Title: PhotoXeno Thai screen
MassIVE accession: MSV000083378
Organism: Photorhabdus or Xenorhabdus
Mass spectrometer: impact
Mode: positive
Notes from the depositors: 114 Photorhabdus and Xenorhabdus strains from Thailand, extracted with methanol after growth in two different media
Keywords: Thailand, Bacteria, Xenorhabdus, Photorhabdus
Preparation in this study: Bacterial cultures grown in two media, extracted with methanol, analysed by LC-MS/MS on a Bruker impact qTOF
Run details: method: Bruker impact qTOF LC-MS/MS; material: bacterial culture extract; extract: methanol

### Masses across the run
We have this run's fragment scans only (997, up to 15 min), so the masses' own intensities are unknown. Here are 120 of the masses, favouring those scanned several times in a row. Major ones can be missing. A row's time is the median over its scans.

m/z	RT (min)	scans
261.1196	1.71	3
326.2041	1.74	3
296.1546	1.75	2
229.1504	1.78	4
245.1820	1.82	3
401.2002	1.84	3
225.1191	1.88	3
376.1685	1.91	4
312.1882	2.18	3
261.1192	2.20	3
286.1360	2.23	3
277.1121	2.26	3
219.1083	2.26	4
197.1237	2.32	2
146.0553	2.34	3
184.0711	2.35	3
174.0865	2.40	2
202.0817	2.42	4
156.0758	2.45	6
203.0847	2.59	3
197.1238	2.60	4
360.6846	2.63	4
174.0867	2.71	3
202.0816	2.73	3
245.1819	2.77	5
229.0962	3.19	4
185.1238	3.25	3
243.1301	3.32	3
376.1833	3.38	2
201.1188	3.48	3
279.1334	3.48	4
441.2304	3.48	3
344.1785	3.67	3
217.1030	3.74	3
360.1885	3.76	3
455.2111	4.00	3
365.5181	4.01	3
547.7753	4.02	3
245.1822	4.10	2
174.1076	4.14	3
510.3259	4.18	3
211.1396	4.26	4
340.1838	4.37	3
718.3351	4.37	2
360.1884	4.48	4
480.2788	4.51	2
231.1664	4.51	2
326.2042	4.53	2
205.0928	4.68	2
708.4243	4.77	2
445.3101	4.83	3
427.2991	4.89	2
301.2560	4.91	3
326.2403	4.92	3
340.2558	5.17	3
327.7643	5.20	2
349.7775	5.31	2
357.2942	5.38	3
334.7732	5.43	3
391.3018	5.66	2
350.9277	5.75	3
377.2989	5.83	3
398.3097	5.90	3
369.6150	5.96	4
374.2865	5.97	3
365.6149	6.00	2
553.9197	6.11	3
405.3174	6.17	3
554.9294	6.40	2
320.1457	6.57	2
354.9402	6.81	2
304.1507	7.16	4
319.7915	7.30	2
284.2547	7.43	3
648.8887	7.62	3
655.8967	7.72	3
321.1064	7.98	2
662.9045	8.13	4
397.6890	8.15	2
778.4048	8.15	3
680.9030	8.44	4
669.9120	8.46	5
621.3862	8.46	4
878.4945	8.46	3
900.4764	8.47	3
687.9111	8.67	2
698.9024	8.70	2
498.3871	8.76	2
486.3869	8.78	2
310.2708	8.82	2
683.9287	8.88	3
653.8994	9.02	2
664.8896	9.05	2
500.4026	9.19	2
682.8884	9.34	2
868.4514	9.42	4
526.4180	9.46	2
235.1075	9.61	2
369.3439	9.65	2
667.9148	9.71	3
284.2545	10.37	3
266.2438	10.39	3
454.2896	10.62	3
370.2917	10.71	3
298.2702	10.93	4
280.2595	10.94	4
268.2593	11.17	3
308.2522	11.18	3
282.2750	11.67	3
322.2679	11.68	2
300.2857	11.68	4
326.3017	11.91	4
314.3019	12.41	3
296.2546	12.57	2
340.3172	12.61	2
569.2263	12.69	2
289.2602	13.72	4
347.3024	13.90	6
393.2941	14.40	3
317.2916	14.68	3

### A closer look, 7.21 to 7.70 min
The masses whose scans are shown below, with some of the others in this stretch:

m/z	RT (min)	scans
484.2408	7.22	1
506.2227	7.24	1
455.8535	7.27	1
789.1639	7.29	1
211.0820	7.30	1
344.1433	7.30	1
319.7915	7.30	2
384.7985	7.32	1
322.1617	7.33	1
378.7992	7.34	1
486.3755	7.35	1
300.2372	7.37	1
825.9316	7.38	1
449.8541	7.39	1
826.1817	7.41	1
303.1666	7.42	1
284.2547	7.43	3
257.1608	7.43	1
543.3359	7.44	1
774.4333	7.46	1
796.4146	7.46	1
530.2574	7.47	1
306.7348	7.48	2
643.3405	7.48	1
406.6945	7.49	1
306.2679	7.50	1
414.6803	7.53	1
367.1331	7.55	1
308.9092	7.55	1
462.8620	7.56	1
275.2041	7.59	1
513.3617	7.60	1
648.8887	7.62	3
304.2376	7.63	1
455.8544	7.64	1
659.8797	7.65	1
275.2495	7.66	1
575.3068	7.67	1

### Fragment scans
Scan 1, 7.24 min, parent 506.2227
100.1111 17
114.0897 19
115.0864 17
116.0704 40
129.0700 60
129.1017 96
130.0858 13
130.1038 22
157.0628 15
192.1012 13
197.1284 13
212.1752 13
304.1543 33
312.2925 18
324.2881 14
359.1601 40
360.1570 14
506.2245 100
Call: Ion C26H33N3NaO6+, likely [M+Na]+ of C26H33N3O6; structure open. Another ion of the same compound would help confirm this. (p = 0.84).
Fragment ions:
- 100.1111 C6H14N+
- 114.0897 C6H12NO+
- 115.0864 C5H11N2O+
- 116.0704 C5H10NO2+
- 129.0700 C10H9+
- 130.0858 C6H12NO2+
- 192.1012 C11H14NO2+
- 212.1752 C11H22N3O+
- 304.1543 C17H22NO4+
- 506.2245 C26H33N3NaO6+ precursor

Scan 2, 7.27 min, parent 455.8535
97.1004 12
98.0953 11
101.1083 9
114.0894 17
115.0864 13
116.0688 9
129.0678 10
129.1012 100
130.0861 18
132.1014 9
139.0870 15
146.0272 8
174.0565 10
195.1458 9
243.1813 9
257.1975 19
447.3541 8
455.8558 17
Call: Low-mass fragments fit 116.0688 C5H10NO2+, 115.0864 C5H11N2O+, 101.1083 C5H13N2+, 98.0953 C6H12N+, 97.1004 C7H13+.

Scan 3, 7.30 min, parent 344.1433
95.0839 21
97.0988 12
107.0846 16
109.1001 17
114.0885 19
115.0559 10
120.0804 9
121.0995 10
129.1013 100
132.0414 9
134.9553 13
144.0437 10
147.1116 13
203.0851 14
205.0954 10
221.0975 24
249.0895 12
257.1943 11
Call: Low-mass fragments fit 97.0988 C7H13+.

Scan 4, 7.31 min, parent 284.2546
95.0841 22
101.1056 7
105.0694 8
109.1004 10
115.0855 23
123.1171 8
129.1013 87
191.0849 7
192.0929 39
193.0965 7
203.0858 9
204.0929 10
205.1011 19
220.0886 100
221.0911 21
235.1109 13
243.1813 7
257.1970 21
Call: No annotation.

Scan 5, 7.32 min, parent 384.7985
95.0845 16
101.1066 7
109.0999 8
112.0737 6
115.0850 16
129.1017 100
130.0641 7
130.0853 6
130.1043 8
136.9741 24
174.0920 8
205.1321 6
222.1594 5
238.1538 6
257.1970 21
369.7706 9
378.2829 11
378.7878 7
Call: Low-mass fragments fit 115.0850 C5H11N2O+, 101.1066 C5H13N2+.

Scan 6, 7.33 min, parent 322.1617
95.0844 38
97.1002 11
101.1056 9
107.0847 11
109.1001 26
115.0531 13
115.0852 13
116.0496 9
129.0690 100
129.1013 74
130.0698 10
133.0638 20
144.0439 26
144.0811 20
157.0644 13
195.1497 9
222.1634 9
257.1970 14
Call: Ion formula probably C15H25NNaO5+. Another ion of the same compound would help confirm this. (p = 0.63).
Fragment ions:
- 97.1002 C7H13+
- 107.0847 C8H11+
- 109.1001 C8H13+
- 115.0531 C9H7+
- 116.0496 C8H6N+
- 129.0690 C10H9+
- 133.0638 C9H9O+
- 144.0439 C9H6NO+
- 144.0811 C10H10N+
- 157.0644 C11H9O+

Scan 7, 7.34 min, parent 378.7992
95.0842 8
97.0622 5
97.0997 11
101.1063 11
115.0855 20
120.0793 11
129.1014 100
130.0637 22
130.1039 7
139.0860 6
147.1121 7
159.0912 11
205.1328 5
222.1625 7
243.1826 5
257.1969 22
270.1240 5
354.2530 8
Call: Low-mass fragments fit 115.0855 C5H11N2O+, 101.1063 C5H13N2+, 97.0997 C7H13+.

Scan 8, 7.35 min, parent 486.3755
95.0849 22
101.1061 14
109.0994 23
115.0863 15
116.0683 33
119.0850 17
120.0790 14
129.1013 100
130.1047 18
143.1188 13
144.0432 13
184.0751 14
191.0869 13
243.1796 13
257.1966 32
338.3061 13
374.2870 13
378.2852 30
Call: Ion formula probably C27H52NO6+. This scan alone may not settle the call.

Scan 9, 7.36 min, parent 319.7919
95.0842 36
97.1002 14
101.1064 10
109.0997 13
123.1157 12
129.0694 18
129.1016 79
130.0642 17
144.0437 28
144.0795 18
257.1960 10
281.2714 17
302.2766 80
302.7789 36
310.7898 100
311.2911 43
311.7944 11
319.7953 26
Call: Low-mass fragments fit 101.1064 C5H13N2+, 97.1002 C7H13+.

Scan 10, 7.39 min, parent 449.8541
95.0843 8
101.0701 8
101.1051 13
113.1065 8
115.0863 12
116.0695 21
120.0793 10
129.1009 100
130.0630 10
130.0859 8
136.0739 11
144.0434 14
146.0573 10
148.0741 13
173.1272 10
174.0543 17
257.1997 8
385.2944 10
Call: Low-mass fragments fit 116.0695 C5H10NO2+, 115.0863 C5H11N2O+, 113.1065 C6H13N2+, 101.1051 C5H13N2+, 101.0701 C4H9N2O+.

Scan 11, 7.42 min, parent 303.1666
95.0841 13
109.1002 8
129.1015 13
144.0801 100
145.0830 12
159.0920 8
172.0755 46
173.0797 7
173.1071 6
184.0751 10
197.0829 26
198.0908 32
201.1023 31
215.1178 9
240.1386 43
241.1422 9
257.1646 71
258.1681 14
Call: Ion formula probably C17H23N2O3+. (p = 0.77).
Fragment ions:
- 95.0841 C7H11+
- 109.1002 C8H13+
- 144.0801 C10H10N+
- 159.0920 C10H11N2+
- 172.0755 C11H10NO+
- 173.1071 C11H13N2+
- 184.0751 C12H10NO+
- 198.0908 C13H12NO+
- 201.1023 C12H13N2O+
- 215.1178 C13H15N2O+ (loss of C4H8O2)
- 240.1386 C16H18NO+ (loss of CH5NO2)
- 257.1646 C16H21N2O+ (loss of CH2O2)

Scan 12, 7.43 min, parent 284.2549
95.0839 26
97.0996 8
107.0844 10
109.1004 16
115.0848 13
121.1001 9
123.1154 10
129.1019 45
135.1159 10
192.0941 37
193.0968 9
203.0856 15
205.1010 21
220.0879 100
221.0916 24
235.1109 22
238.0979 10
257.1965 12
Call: Low-mass fragments fit 97.0996 C7H13+.

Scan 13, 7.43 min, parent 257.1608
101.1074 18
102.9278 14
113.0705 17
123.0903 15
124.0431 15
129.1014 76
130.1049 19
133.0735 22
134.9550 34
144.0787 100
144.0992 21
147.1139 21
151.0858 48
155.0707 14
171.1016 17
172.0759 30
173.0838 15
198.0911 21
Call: Candidate ion formulas, none certain: C16H21N2O+ 0.10. Low-mass fragments fit 101.1074 C5H13N2+.

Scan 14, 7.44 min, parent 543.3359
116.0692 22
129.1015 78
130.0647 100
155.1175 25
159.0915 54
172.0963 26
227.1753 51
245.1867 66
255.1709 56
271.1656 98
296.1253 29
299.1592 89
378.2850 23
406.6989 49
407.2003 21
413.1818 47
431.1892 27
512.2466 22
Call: Low-mass fragments fit 116.0692 C5H10NO2+.

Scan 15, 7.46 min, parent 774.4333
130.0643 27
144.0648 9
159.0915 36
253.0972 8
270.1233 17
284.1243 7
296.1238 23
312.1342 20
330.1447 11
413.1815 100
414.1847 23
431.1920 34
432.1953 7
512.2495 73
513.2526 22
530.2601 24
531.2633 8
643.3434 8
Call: Ion C38H60N7O10+, likely [M+H]+ of C38H59N7O10; structure open. (p = 0.80).
Fragment ions:
- 130.0643 C9H8N+
- 144.0648 C6H10NO3+
- 159.0915 C10H11N2+

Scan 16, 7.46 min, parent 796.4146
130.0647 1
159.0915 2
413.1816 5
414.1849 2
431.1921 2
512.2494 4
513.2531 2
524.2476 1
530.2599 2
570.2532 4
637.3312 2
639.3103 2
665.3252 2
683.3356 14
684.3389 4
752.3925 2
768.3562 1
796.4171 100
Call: Elutes with scan 15, and the two masses fit one molecule, C38H59N7O10, as [M+H]+ there and [M+Na]+ here. The ion is then C38H59N7NaO10+.
Fragment ions:
- 130.0647 C9H8N+
- 159.0915 C10H11N2+
- 796.4171 C38H59N7NaO10+ precursor

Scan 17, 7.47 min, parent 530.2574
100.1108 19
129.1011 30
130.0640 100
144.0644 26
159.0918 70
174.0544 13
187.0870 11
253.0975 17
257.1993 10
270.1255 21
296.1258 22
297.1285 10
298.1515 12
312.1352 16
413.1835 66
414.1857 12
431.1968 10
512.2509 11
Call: Mass differences fit H2O to 512.2509. Low-mass fragments fit 100.1108 C6H14N+.

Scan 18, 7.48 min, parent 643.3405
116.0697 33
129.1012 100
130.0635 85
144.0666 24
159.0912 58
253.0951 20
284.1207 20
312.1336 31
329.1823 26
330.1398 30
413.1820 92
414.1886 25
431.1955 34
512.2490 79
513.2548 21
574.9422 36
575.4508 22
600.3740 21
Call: Low-mass fragments fit 116.0697 C5H10NO2+.

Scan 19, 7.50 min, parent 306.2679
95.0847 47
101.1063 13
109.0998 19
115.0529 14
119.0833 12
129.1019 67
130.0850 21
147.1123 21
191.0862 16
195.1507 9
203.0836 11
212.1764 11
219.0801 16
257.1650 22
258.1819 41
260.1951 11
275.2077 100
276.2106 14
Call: Low-mass fragments fit 101.1063 C5H13N2+.

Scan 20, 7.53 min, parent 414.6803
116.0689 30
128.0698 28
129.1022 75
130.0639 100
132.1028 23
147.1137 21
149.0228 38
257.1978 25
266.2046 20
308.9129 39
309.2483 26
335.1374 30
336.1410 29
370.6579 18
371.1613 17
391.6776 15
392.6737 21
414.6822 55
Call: Low-mass fragments fit 132.1028 C6H14NO2+, 116.0689 C5H10NO2+.

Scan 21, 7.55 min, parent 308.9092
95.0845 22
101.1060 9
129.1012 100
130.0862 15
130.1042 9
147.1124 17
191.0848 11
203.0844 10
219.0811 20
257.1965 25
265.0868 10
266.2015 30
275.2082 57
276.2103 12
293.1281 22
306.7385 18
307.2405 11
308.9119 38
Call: Low-mass fragments fit 101.1060 C5H13N2+.

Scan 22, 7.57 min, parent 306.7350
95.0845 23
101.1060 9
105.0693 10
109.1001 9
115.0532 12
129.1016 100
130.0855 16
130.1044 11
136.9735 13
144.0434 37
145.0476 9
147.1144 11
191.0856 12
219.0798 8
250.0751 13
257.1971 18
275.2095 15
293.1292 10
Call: Low-mass fragments fit 101.1060 C5H13N2+.

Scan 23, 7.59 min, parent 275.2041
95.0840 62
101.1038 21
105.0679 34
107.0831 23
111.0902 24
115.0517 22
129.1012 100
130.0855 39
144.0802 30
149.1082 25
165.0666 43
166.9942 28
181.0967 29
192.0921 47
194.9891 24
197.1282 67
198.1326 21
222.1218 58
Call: Candidate ion formulas, none certain: C12H27N4O3+ 0.34.

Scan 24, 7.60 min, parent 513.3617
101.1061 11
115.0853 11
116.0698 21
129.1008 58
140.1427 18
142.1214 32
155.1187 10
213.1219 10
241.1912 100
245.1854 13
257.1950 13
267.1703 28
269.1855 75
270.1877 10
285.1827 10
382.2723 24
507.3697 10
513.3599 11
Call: Candidate ion formulas, none certain: C26H49N4O6+ 0.09. Low-mass fragments fit 155.1187 C8H15N2O+, 140.1427 C9H18N+, 116.0698 C5H10NO2+, 115.0853 C5H11N2O+, 101.1061 C5H13N2+.

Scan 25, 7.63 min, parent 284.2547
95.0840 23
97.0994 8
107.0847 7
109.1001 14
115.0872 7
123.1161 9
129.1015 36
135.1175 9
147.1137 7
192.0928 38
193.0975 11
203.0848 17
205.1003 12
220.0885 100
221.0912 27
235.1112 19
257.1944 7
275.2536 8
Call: Low-mass fragments fit 97.0994 C7H13+.

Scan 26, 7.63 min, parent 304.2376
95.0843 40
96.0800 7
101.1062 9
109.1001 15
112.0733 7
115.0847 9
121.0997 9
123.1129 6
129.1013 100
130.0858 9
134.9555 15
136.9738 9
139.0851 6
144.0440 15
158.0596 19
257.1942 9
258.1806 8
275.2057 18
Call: Candidate ion formulas, none certain: C18H30N3O+ 0.13. Low-mass fragments fit 115.0847 C5H11N2O+, 101.1062 C5H13N2+.

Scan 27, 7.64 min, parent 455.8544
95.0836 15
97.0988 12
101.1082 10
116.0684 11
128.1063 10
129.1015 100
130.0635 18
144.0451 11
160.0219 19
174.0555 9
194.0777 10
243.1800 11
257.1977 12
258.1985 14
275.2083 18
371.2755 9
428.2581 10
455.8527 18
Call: Low-mass fragments fit 116.0684 C5H10NO2+, 101.1082 C5H13N2+, 97.0988 C7H13+.

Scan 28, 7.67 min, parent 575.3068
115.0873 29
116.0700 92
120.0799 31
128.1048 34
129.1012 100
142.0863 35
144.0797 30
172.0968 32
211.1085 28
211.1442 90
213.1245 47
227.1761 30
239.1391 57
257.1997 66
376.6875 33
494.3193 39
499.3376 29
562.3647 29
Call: Low-mass fragments fit 116.0700 C5H10NO2+, 115.0873 C5H11N2O+.

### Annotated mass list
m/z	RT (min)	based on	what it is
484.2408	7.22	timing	probably [M+H]+ of the molecule that gives 506.2227 (C26H33N3O6)
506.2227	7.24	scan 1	probably C26H33N3O6 [M+Na]+
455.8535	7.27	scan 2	unlabelled
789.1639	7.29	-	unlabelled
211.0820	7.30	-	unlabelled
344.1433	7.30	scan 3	unlabelled
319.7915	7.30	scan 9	unlabelled
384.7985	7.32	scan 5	unlabelled
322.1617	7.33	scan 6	tentatively C15H25NNaO5+
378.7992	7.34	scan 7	unlabelled
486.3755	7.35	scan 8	tentatively C27H52NO6+
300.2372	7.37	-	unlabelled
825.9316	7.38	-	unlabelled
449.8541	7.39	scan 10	unlabelled
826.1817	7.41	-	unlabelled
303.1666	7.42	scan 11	tentatively C17H23N2O3+
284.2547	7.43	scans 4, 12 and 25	unlabelled
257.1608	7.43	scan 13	unlabelled
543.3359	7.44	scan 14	unlabelled
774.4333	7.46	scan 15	probably C38H59N7O10 [M+H]+
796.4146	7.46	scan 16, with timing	probably [M+Na]+ of the molecule that gives 774.4333 (C38H59N7O10)
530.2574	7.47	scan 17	unlabelled
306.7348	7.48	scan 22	unlabelled
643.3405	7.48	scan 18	unlabelled
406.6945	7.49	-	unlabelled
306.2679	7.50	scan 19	unlabelled
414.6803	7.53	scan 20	unlabelled
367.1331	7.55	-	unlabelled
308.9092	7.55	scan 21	unlabelled
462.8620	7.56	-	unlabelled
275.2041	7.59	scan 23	unlabelled
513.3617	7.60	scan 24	unlabelled
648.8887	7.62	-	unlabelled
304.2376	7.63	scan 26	unlabelled
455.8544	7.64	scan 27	unlabelled
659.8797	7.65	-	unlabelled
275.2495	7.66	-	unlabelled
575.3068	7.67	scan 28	unlabelled

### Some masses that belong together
- At 7.24 min, 2 masses probably come from one molecule, C26H33N3O6: 506.2227 [M+Na]+ and 484.2408 [M+H]+.
- At 7.46 min, 2 masses probably come from one molecule, C38H59N7O10: 774.4333 [M+H]+ and 796.4146 [M+Na]+.